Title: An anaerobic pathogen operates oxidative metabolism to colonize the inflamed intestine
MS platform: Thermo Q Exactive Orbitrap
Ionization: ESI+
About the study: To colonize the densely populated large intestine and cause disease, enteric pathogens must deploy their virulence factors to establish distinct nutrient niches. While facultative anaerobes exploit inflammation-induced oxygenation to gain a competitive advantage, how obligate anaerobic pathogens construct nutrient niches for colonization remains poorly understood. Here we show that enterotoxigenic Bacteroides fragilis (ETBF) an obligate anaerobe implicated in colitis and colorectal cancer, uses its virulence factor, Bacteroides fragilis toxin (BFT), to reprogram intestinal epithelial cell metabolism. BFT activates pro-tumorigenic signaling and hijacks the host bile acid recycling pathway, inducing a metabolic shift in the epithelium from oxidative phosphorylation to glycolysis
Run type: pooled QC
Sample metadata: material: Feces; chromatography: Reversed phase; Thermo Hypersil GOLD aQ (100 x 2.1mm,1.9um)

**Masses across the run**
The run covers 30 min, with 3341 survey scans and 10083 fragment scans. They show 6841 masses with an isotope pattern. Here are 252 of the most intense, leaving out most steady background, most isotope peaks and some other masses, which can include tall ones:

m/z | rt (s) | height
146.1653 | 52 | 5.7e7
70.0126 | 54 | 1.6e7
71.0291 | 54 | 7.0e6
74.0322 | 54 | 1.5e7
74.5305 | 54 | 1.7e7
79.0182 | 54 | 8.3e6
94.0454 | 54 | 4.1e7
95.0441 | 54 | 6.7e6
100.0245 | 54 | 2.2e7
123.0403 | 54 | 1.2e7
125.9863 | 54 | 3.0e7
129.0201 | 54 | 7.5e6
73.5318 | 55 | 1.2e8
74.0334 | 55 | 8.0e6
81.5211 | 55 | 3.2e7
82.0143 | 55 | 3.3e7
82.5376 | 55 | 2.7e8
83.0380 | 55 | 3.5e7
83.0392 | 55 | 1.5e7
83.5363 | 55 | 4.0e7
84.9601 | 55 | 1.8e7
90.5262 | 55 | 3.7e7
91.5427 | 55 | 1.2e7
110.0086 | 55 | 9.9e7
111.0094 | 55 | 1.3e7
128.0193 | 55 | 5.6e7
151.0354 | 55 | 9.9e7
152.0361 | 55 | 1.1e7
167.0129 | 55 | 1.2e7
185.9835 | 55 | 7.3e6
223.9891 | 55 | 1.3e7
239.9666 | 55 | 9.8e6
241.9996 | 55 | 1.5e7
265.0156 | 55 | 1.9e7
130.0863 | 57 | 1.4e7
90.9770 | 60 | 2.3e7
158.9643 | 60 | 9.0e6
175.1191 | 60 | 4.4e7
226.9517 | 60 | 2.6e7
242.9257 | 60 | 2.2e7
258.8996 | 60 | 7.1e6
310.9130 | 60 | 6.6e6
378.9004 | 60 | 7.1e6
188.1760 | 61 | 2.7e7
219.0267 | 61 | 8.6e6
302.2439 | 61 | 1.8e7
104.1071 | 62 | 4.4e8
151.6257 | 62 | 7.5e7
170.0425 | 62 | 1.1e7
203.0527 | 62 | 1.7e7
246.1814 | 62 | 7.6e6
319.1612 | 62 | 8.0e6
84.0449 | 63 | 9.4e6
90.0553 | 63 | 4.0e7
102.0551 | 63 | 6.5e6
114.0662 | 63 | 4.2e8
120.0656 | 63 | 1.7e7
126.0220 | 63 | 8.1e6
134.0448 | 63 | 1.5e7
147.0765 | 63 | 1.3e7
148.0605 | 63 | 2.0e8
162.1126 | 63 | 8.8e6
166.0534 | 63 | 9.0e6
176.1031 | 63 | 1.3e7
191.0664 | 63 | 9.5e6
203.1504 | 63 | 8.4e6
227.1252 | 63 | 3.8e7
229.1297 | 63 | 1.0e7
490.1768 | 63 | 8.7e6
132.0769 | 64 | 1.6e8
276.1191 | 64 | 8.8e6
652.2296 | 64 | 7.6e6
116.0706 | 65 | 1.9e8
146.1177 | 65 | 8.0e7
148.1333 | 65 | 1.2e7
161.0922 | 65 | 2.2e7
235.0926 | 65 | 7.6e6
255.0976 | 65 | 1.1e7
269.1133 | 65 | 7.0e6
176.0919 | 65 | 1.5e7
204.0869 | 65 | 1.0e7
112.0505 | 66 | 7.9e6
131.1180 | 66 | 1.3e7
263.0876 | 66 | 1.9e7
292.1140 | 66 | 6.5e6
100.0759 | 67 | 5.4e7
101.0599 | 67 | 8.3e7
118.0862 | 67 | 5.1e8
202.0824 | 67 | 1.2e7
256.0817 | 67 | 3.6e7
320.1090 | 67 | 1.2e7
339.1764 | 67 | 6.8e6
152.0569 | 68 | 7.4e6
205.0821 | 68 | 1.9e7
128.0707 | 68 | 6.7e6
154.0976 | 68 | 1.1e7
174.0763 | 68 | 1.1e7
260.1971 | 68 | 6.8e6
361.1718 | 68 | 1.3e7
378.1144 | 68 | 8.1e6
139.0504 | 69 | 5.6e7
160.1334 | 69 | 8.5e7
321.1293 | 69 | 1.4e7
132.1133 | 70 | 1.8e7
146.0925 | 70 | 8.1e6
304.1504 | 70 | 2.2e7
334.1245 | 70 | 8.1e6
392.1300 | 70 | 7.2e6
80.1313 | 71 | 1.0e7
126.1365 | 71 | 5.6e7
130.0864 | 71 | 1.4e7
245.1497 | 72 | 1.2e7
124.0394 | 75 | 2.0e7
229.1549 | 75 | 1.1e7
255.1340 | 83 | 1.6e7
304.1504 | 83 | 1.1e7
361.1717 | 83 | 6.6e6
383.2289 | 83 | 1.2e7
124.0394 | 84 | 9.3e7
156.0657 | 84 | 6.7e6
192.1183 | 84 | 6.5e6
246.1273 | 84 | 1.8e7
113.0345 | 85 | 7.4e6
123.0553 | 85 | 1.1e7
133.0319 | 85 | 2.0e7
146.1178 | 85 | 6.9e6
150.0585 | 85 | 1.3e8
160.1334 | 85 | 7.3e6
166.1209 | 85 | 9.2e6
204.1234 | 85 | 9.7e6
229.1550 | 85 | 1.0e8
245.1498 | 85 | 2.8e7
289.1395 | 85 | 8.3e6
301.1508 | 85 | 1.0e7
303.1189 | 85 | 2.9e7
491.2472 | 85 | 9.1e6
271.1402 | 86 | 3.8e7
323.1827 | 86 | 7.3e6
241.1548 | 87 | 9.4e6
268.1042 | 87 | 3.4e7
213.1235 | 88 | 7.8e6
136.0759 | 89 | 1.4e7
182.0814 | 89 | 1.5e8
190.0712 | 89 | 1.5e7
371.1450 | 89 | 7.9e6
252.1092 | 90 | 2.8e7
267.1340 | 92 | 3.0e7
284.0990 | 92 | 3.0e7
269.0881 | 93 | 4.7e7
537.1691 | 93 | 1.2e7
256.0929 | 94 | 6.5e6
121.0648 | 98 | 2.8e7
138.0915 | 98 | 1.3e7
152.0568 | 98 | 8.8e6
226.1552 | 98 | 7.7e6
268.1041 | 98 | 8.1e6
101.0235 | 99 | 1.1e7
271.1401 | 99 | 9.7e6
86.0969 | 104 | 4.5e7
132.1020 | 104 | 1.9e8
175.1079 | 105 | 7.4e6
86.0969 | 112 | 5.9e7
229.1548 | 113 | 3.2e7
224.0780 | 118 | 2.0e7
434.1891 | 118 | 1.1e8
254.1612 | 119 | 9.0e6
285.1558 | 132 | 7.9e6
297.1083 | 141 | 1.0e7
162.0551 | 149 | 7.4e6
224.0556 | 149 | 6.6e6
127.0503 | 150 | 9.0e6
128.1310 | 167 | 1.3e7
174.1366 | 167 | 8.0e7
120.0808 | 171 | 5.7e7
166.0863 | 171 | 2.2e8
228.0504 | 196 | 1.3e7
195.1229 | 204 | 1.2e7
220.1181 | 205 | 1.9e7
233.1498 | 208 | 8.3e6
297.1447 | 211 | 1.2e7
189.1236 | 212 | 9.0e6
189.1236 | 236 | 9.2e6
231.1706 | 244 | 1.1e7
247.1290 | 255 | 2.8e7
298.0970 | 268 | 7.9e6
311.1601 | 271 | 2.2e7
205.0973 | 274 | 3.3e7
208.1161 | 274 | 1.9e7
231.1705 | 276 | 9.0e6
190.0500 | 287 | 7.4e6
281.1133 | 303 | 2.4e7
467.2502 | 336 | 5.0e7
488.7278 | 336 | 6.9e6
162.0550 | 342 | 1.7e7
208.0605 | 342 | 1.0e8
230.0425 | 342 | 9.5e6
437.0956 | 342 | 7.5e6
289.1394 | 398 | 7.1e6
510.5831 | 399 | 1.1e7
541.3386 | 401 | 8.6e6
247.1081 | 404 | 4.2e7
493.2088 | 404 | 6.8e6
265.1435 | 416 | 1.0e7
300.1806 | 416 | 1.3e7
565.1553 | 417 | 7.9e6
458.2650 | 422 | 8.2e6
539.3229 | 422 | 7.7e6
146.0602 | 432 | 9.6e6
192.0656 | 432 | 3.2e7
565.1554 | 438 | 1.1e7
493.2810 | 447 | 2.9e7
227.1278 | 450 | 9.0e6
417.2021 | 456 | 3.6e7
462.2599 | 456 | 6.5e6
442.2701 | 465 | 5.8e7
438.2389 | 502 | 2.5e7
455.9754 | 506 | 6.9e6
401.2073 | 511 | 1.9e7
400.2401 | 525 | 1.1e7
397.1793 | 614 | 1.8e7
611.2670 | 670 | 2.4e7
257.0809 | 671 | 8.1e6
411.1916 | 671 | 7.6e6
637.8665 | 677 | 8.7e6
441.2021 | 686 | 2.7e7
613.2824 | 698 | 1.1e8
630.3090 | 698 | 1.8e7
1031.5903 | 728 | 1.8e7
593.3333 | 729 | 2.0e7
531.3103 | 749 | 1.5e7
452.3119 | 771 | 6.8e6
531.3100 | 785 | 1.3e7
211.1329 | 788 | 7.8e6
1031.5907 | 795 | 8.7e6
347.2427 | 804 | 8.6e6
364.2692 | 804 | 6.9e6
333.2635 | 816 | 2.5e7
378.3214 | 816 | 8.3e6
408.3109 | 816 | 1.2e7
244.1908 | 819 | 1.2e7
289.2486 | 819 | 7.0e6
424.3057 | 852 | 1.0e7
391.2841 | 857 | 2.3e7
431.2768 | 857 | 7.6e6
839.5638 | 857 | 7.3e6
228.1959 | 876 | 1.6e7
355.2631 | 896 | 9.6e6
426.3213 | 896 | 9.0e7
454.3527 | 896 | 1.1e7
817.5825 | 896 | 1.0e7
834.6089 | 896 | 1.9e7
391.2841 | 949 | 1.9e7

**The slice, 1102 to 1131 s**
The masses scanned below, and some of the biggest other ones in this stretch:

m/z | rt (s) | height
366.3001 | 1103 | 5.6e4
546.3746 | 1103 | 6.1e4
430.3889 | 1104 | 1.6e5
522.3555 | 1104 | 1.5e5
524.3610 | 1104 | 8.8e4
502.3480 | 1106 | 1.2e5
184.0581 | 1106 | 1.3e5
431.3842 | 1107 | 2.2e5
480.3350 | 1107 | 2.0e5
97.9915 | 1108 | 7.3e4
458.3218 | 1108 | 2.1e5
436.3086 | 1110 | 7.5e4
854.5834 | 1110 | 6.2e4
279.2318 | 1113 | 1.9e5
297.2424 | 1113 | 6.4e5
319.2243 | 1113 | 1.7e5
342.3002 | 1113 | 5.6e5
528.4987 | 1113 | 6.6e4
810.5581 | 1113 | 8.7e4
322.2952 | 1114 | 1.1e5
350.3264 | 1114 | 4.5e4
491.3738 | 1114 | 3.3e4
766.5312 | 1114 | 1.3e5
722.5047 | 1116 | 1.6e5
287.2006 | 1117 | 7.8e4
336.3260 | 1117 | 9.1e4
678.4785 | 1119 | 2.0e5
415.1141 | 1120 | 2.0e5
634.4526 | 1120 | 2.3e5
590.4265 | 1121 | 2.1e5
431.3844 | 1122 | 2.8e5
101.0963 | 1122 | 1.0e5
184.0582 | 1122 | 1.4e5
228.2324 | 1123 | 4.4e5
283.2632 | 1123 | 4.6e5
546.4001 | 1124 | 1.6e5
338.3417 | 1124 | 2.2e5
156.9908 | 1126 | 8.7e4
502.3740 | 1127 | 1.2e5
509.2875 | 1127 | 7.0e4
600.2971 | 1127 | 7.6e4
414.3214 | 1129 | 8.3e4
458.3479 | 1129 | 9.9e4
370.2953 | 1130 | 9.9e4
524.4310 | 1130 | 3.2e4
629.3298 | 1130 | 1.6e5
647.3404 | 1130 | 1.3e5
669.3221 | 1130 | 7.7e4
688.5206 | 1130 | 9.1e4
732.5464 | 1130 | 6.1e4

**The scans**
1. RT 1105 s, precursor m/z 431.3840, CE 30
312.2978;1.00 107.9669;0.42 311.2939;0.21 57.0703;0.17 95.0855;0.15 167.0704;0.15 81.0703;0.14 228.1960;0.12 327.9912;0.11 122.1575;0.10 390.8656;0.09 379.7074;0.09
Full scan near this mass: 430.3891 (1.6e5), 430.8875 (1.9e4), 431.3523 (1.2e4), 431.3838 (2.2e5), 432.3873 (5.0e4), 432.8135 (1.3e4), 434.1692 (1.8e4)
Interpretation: Fragments with one fitting formula: 167.0704 C9H11O3+, 95.0855 C7H11+, 81.0703 C6H9+, 57.0703 C4H9+.

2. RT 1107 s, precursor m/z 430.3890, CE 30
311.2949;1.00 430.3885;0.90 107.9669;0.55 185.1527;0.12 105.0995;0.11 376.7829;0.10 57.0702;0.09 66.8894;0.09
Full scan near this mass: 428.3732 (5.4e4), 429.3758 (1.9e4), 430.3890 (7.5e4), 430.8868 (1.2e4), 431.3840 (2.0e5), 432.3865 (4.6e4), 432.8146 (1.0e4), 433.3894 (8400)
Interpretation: Best ion formula, uncertain: C25H52NO4+.
Assigned peaks:
- 57.0702 = C4H9+
- 311.2949 = C20H39O2+
- 430.3885 = C25H52NO4+ precursor

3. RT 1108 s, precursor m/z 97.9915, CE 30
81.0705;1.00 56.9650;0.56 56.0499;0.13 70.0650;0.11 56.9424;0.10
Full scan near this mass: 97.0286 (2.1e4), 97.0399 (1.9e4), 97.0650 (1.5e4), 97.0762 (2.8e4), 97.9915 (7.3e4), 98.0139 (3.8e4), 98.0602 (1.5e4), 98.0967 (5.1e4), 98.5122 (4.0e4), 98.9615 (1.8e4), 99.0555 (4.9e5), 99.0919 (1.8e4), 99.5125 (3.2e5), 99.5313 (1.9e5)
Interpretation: Unassigned. The spectrum may be mixed.

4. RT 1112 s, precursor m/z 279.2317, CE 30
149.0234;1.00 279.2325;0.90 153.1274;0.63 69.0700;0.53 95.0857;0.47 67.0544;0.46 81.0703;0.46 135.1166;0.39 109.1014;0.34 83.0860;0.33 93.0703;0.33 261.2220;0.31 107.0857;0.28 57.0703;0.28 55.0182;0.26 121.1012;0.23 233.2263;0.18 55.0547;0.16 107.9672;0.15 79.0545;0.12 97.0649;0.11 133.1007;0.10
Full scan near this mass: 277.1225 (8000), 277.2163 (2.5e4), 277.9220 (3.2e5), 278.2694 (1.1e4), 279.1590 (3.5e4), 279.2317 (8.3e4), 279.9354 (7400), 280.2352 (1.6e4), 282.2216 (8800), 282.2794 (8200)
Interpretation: The ion is C18H31O2+. Class: Fatty Acyls.
Assigned peaks:
- 55.0182 = C3H3O+
- 55.0547 = C4H7+
- 57.0703 = C4H9+
- 67.0544 = C5H7+
- 69.0700 = C5H9+
- 79.0545 = C6H7+
- 81.0703 = C6H9+
- 83.0860 = C6H11+
- 93.0703 = C7H9+
- 95.0857 = C7H11+
- 97.0649 = C6H9O+
- 107.0857 = C8H11+
- 109.1014 = C8H13+
- 121.1012 = C9H13+
- 133.1007 = C10H13+
- 135.1166 = C10H15+
- 153.1274 = C10H17O+
- 233.2263 = C17H29+ (CH2O2 lost)
- 261.2220 = C18H29O+ (H2O lost)
- 279.2325 = C18H31O2+ precursor

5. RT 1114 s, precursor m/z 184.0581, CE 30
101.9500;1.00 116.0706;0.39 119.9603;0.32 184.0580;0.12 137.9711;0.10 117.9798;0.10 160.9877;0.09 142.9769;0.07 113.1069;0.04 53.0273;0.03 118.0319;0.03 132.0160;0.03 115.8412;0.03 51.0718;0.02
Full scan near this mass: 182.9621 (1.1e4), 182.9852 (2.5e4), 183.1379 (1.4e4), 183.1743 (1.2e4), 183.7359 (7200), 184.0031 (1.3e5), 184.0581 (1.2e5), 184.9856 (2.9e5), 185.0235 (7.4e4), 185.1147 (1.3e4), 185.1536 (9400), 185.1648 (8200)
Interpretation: Likely inorganic or metal-containing ion. The spectrum may be mixed.

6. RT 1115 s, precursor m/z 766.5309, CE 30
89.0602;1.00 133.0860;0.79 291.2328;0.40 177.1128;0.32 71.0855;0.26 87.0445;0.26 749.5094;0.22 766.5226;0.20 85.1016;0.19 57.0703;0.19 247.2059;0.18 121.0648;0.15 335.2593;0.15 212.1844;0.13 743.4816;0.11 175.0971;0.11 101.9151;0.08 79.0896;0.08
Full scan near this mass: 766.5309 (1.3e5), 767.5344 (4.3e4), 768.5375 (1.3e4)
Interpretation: [M+NH4]+ of C39H72O13; a weak lead is CCCCCCCCCc1ccc(OCCOCCOCCOCCOCCOCCOCCOCCOCCOCCOCCOCCO)cc1 or something close to it. Class: Phenol ethers.
Possible structures for C39H72O13 [M+NH4]+ (probability):
- CCCCCCCCCc1ccc(OCCOCCOCCOCCOCCOCCOCCOCCOCCOCCOCCOCCO)cc1 0.34
- CCCCCCC(C)(C)c1ccc(OCCOCCOCCOCCOCCOCCOCCOCCOCCOCCOCCOCCO)cc1 0.10
- CCC(C)CCC(CC)c1ccc(OCCOCCOCCOCCOCCOCCOCCOCCOCCOCCOCCOCCO)cc1 0.06
- CCCCC(CCCC)c1ccc(OCCOCCOCCOCCOCCOCCOCCOCCOCCOCCOCCOCCO)cc1 0.03
- something else 0.47
Assigned peaks:
- 57.0703 = C4H9+
- 71.0855 = C5H11+
- 85.1016 = C6H13+
- 87.0445 = C4H7O2+
- 89.0602 = C4H9O2+
- 121.0648 = C8H9O+
- 133.0860 = C6H13O3+
- 175.0971 = C8H15O4+
- 177.1128 = C8H17O4+
- 247.2059 = C17H27O+
- 291.2328 = C19H31O2+
- 335.2593 = C21H35O3+

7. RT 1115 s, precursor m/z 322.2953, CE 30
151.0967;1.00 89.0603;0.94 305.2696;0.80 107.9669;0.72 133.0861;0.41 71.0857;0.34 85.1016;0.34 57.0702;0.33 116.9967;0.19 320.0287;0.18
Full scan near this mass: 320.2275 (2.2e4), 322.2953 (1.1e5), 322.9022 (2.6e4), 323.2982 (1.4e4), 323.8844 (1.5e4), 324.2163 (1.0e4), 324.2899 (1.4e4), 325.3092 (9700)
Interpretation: Likely 2-[2-(2-undecoxyethoxy)ethoxy]ethanol, CCCCCCCCCCCOCCOCCOCCO or a close isomer (C17H36O4, [M+NH4]+). Class: Organooxygen compounds.
Assigned peaks:
- 57.0702 = C4H9+
- 71.0857 = C5H11+
- 85.1016 = C6H13+
- 151.0967 = C6H15O4+
- 305.2696 = C17H37O4+ (NH3 lost)

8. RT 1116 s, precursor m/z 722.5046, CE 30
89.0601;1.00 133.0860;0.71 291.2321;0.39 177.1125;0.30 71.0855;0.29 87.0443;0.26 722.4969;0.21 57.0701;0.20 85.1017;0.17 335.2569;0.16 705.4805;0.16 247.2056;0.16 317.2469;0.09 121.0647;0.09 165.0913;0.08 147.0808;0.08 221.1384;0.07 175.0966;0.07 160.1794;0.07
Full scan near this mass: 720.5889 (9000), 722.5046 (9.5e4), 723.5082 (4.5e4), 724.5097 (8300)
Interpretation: [M+NH4]+ of C37H68O12; a weak lead is CCCCCCCCCc1ccc(OCCOCCOCCOCCOCCOCCOCCOCCOCCOCCOCCO)cc1 or something close to it. Class: Phenol ethers.
Possible structures for C37H68O12 [M+NH4]+ (probability):
- CCCCCCCCCc1ccc(OCCOCCOCCOCCOCCOCCOCCOCCOCCOCCOCCO)cc1 0.37
- CCCCCCC(C)(C)c1ccc(OCCOCCOCCOCCOCCOCCOCCOCCOCCOCCOCCO)cc1 0.11
- CCC(C)CCC(CC)c1ccc(OCCOCCOCCOCCOCCOCCOCCOCCOCCOCCOCCO)cc1 0.06
- something else 0.46
Assigned peaks:
- 57.0701 = C4H9+
- 71.0855 = C5H11+
- 85.1017 = C6H13+
- 87.0443 = C4H7O2+
- 89.0601 = C4H9O2+
- 121.0647 = C8H9O+
- 133.0860 = C6H13O3+
- 147.0808 = C10H11O+
- 165.0913 = C10H13O2+
- 175.0966 = C8H15O4+
- 177.1125 = C8H17O4+
- 221.1384 = C10H21O5+
- 247.2056 = C17H27O+
- 291.2321 = C19H31O2+
- 317.2469 = C21H33O2+
- 705.4805 = C37H69O12+ (NH3 lost)

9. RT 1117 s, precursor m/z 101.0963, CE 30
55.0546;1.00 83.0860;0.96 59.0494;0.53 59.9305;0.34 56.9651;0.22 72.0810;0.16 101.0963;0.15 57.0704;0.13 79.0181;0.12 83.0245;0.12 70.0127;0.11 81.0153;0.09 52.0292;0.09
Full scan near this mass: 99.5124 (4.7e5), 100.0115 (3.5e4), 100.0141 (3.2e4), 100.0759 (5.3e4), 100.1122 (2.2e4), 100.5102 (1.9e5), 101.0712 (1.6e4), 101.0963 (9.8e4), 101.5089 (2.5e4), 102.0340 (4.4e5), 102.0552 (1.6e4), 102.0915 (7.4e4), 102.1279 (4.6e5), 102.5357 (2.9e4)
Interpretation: C6H13O+; most likely C6H12O as [M+H]+. No structure assigned. The spectrum may be mixed.
Possible structures for C6H12O [M+H]+ (probability):
- Methyl isobutyl ketone, CC(=O)CC(C)C 0.34
- 3-Hexen-1-ol, CCC=CCCO 0.03
- Ethyl isopropyl ketone, CCC(=O)C(C)C 0.03
- something else 0.60
Assigned peaks:
- 55.0546 = C4H7+ (C2H6O lost)
- 57.0704 = C4H9+ (C2H4O lost)
- 59.0494 = C3H7O+ (C3H6 lost)
- 83.0860 = C6H11+ (H2O lost)
- 101.0963 = C6H13O+ precursor

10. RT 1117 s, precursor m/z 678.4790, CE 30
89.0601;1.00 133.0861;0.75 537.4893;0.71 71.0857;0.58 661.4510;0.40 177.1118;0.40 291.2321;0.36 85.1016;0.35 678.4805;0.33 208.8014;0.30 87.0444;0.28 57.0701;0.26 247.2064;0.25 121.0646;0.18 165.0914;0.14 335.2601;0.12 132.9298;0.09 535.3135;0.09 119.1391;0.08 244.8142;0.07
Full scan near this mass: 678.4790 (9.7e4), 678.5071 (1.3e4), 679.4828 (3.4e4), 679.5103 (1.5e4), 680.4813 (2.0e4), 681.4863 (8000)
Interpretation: C35H68NO11+; most likely C35H64O11 as [M+NH4]+. No structure assigned. Class: Phenol ethers.
Possible structures for C35H64O11 [M+NH4]+ (probability):
- CCCCCCCCCc1ccc(OCCOCCOCCOCCOCCOCCOCCOCCOCCOCCO)cc1 0.29
- CCCCCCC(C)(C)c1ccc(OCCOCCOCCOCCOCCOCCOCCOCCOCCOCCO)cc1 0.14
- CC(C)C(C)CC(C)(C)c1ccc(OCCOCCOCCOCCOCCOCCOCCOCCOCCOCCO)cc1 0.06
- CC(C)CCCCCCc1ccc(OCCOCCOCCOCCOCCOCCOCCOCCOCCOCCO)cc1 0.03
- something else 0.48
Assigned peaks:
- 57.0701 = C4H9+
- 71.0857 = C5H11+
- 85.1016 = C6H13+
- 87.0444 = C4H7O2+
- 89.0601 = C4H9O2+
- 121.0646 = C8H9O+
- 133.0861 = C6H13O3+
- 165.0914 = C10H13O2+
- 177.1118 = C8H17O4+
- 247.2064 = C17H27O+
- 291.2321 = C19H31O2+
- 335.2601 = C24H33N+•
- 535.3135 = C26H47O11+
- 537.4893 = C34H65O4+
- 661.4510 = C35H65O11+ (NH3 lost)
- 678.4805 = C35H68NO11+ precursor

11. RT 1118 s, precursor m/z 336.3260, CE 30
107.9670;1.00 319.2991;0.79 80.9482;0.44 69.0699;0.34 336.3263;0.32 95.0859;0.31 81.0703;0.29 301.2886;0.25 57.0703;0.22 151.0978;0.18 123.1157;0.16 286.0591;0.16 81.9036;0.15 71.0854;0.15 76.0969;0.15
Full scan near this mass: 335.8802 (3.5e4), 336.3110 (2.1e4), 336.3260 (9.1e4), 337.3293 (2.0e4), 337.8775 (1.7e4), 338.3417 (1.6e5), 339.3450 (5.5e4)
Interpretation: Best ion formula, uncertain: C22H42NO+.
Assigned peaks:
- 57.0703 = C4H9+
- 69.0699 = C5H9+
- 71.0854 = C5H11+
- 81.0703 = C6H9+
- 95.0859 = C7H11+
- 301.2886 = C22H37+ (H2O + NH3 lost)
- 319.2991 = C22H39O+ (NH3 lost)
- 336.3263 = C22H42NO+ precursor

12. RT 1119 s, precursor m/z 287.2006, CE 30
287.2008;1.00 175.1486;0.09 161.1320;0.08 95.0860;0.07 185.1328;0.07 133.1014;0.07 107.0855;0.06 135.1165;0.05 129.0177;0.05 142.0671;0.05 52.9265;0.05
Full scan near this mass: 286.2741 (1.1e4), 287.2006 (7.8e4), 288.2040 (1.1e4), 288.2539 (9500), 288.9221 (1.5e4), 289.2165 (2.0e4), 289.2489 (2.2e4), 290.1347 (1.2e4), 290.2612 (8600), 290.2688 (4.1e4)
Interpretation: Best ion formula, uncertain: C19H27O2+.
Possible structures for C19H26O2 [M+H]+ (probability):
- CC12CCC3C(CCC4=CCCCC43C)C1C(=O)C(=O)C2 0.14
- C=C(C=CC1=C(C)CCCC1(C)C)CC=CC=CC(=O)O 0.06
- something else 0.80
Assigned peaks:
- 95.0860 = C7H11+
- 107.0855 = C8H11+
- 133.1014 = C10H13+
- 135.1165 = C10H15+
- 161.1320 = C12H17+
- 175.1486 = C13H19+
- 185.1328 = C14H17+
- 287.2008 = C19H27O2+ precursor

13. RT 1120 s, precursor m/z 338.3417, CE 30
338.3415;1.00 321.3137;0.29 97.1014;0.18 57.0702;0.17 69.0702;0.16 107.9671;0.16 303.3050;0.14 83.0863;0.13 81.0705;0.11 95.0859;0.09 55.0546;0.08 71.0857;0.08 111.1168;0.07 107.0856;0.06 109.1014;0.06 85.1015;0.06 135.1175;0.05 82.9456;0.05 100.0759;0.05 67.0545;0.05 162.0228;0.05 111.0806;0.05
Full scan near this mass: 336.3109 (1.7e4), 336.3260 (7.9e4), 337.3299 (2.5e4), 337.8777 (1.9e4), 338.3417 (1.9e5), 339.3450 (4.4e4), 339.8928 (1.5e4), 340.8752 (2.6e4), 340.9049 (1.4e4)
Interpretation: A weak lead: FA 22:1 amide, C22H43NO, [M+H]+.
Assigned peaks:
- 55.0546 = C4H7+
- 57.0702 = C4H9+
- 67.0545 = C5H7+
- 69.0702 = C5H9+
- 71.0857 = C5H11+
- 81.0705 = C6H9+
- 83.0863 = C6H11+
- 85.1015 = C6H13+
- 95.0859 = C7H11+
- 97.1014 = C7H13+
- 100.0759 = C5H10NO+
- 107.0856 = C8H11+
- 109.1014 = C8H13+
- 111.0806 = C7H11O+
- 111.1168 = C8H15+
- 135.1175 = C10H15+
- 303.3050 = C22H39+ (H2O + NH3 lost)
- 338.3415 = C22H44NO+ precursor

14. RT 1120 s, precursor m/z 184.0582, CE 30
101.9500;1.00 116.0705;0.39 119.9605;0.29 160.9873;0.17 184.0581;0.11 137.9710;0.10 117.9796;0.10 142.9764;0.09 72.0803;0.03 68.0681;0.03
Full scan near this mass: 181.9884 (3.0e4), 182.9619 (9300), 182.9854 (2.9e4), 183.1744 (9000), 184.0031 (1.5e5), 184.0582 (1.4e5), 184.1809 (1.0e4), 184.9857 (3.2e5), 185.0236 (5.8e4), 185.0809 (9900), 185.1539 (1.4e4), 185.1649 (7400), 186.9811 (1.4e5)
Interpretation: Likely inorganic or metal-containing ion. The spectrum may be mixed.

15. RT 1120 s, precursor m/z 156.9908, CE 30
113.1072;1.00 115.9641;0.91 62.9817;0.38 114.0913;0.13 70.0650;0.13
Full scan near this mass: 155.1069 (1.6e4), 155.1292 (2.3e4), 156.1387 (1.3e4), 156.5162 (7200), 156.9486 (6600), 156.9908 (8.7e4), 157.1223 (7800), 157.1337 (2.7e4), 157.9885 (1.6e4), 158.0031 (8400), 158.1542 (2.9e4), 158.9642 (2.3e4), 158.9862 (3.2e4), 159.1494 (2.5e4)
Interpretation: Likely inorganic or metal-containing ion. A better scan would help confirm this.

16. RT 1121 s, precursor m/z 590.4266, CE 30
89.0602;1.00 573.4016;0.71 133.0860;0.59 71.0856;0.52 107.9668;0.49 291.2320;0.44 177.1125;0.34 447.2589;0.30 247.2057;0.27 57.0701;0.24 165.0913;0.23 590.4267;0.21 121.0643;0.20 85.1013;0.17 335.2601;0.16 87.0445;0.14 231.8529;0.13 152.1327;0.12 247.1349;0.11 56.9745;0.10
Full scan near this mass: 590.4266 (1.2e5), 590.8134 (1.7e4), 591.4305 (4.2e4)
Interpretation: [M+NH4]+ of C31H56O9; a weak lead is CCCCCCCCCc1ccc(OCCOCCOCCOCCOCCOCCOCCOCCO)cc1 or something close to it. Class: Phenol ethers.
Possible structures for C31H56O9 [M+NH4]+ (probability):
- CCCCCCCCCc1ccc(OCCOCCOCCOCCOCCOCCOCCOCCO)cc1 0.42
- CCCCCCC(C)(C)c1ccc(OCCOCCOCCOCCOCCOCCOCCOCCO)cc1 0.07
- CCC(C)CCC(CC)c1ccc(OCCOCCOCCOCCOCCOCCOCCOCCO)cc1 0.03
- something else 0.48
Assigned peaks:
- 57.0701 = C4H9+
- 71.0856 = C5H11+
- 85.1013 = C6H13+
- 87.0445 = C4H7O2+
- 121.0643 = C8H9O+
- 165.0913 = C10H13O2+
- 247.1349 = C18H17N+•
- 247.2057 = C17H27O+
- 291.2320 = C19H31O2+
- 447.2589 = C22H39O9+
- 573.4016 = C31H57O9+ (NH3 lost)
- 590.4267 = C31H60NO9+ precursor

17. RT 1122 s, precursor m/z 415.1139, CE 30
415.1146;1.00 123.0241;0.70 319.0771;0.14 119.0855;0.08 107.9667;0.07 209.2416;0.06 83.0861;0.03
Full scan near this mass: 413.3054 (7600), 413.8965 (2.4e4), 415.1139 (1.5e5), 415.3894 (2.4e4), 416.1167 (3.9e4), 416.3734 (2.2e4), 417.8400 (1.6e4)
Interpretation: C26H17F2O3+; most likely C26H16F2O3 as [M+H]+. No structure assigned. Class: Benzene and substituted derivatives.
Possible structures for C26H16F2O3 [M+H]+ (probability):
- O=C(c1ccc(F)cc1)c1ccc(Oc2ccc(C(=O)c3ccc(F)cc3)cc2)cc1 0.46
- O=C(c1ccc(Oc2ccc(C(=O)c3ccccc3F)cc2)cc1)c1ccccc1F 0.07
- O=C(c1ccc(Oc2ccc(C(=O)c3cccc(F)c3)cc2)cc1)c1cccc(F)c1 0.06
- something else 0.41
Assigned peaks:
- 123.0241 = C7H4FO+
- 319.0771 = C20H12FO3+ (C6H5F lost)
- 415.1146 = C26H17F2O3+ precursor

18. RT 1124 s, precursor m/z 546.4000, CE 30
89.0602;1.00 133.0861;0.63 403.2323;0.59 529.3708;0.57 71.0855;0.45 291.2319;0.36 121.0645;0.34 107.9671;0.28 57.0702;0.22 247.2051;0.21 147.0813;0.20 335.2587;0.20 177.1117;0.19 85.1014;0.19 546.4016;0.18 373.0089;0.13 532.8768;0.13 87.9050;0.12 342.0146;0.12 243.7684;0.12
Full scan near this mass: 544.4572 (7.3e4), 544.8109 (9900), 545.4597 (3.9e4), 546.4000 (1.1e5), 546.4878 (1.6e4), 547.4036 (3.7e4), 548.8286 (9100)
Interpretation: C29H56NO8+; most likely C29H52O8 as [M+NH4]+. No structure assigned. Class: Phenol ethers.
Possible structures for C29H52O8 [M+NH4]+ (probability):
- CCCCCCCCCc1ccc(OCCOCCOCCOCCOCCOCCOCCO)cc1 0.44
- CCCCCCCCCc1ccccc1OCCOCCOCCOCCOCCOCCOCCO 0.03
- something else 0.53
Assigned peaks:
- 57.0702 = C4H9+
- 71.0855 = C5H11+
- 85.1014 = C6H13+
- 121.0645 = C8H9O+
- 147.0813 = C10H11O+
- 247.2051 = C17H27O+
- 291.2319 = C19H31O2+
- 403.2323 = C20H35O8+
- 546.4016 = C29H56NO8+ precursor

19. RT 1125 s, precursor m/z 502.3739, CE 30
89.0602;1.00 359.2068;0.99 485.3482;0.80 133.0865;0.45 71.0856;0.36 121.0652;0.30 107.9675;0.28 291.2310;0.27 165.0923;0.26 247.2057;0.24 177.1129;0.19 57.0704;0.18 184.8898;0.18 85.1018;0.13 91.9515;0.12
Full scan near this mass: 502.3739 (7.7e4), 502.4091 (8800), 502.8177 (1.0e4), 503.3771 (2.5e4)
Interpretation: C27H52NO7+; most likely C27H48O7 as [M+NH4]+. No structure assigned. Class: Benzene and substituted derivatives.
Possible structures for C27H48O7 [M+NH4]+ (probability):
- CCCCCCC(C)(C)c1ccc(OCCOCCOCCOCCOCCOCCO)cc1 0.21
- CCCCCCCCCc1ccc(OCCOCCOCCOCCOCCOCCO)cc1 0.14
- something else 0.65
Assigned peaks:
- 57.0704 = C4H9+
- 71.0856 = C5H11+
- 85.1018 = C6H13+
- 121.0652 = C8H9O+
- 247.2057 = C17H27O+
- 359.2068 = C18H31O7+
- 485.3482 = C27H49O7+ (NH3 lost)

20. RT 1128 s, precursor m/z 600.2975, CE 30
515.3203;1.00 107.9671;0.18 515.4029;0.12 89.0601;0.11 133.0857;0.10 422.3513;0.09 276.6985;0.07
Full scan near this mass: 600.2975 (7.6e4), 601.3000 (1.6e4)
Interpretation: Fragments with one fitting formula: 133.0857 C6H13O3+, 89.0601 C4H9O2+.

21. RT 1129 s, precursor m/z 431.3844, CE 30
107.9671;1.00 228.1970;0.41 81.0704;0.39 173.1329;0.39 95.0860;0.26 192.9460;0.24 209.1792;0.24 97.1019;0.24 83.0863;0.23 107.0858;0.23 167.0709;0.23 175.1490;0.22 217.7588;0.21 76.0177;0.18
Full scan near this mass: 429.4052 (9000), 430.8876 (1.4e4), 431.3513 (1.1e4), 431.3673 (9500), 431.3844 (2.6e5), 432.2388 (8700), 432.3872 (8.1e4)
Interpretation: Fragments with one fitting formula: 173.1329 C13H17+, 167.0709 C9H11O3+, 107.0858 C8H11+, 95.0860 C7H11+, 81.0704 C6H9+.

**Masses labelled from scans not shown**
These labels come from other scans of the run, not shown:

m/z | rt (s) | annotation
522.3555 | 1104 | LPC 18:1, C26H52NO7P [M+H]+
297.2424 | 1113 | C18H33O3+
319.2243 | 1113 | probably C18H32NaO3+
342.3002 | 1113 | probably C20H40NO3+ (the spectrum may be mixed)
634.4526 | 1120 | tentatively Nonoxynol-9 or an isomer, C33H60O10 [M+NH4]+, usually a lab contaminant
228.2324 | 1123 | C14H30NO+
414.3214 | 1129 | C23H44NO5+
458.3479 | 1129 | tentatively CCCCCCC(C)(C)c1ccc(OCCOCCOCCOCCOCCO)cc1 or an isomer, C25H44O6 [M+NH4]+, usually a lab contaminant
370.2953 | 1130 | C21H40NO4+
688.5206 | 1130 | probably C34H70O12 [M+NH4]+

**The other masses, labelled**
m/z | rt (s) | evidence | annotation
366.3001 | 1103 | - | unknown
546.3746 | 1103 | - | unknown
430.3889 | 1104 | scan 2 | tentatively C25H52NO4+
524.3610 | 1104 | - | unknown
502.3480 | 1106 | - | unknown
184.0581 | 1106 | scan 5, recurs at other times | probably an inorganic or metal-containing ion (perhaps background, or a peak's tail)
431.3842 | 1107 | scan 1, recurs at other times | unknown (perhaps background, or a peak's tail)
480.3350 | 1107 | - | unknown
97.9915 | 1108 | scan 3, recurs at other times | unknown (perhaps background, or a peak's tail)
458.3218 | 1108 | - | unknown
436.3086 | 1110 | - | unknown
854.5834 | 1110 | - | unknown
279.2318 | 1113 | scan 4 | C18H31O2+
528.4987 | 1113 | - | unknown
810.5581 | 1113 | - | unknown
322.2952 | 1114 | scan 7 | likely 2-[2-(2-undecoxyethoxy)ethoxy]ethanol or an isomer, C17H36O4 [M+NH4]+, usually a lab contaminant
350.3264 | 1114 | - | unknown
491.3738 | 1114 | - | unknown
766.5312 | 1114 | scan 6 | tentatively CCCCCCCCCc1ccc(OCCOCCOCCOCCOCCOCCOCCOCCOCCOCCOCCOCCO)cc1 or an isomer, C39H72O13 [M+NH4]+, usually a lab contaminant
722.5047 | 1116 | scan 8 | tentatively CCCCCCCCCc1ccc(OCCOCCOCCOCCOCCOCCOCCOCCOCCOCCOCCO)cc1 or an isomer, C37H68O12 [M+NH4]+, usually a lab contaminant
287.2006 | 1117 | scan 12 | tentatively C19H27O2+
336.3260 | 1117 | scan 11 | tentatively C22H42NO+
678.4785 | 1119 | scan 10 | probably C35H64O11 [M+NH4]+
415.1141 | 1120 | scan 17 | probably C26H16F2O3 [M+H]+
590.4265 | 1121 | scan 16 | tentatively CCCCCCCCCc1ccc(OCCOCCOCCOCCOCCOCCOCCOCCO)cc1 or an isomer, C31H56O9 [M+NH4]+, usually a lab contaminant
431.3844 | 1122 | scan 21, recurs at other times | unknown (perhaps background, or a peak's tail)
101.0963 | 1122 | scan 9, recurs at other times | probably C6H12O [M+H]+ (the spectrum may be mixed) (perhaps background, or a peak's tail)
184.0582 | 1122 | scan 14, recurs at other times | probably an inorganic or metal-containing ion (perhaps background, or a peak's tail)
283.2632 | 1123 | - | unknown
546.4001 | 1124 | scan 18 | probably C29H52O8 [M+NH4]+
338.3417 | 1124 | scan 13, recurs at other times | tentatively FA 22:1 amide, C22H43NO [M+H]+, usually a lab contaminant (perhaps background, or a peak's tail)
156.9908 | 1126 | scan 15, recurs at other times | probably an inorganic or metal-containing ion (perhaps background, or a peak's tail)
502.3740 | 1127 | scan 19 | probably C27H48O7 [M+NH4]+
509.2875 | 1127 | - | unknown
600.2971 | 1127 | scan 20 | unknown
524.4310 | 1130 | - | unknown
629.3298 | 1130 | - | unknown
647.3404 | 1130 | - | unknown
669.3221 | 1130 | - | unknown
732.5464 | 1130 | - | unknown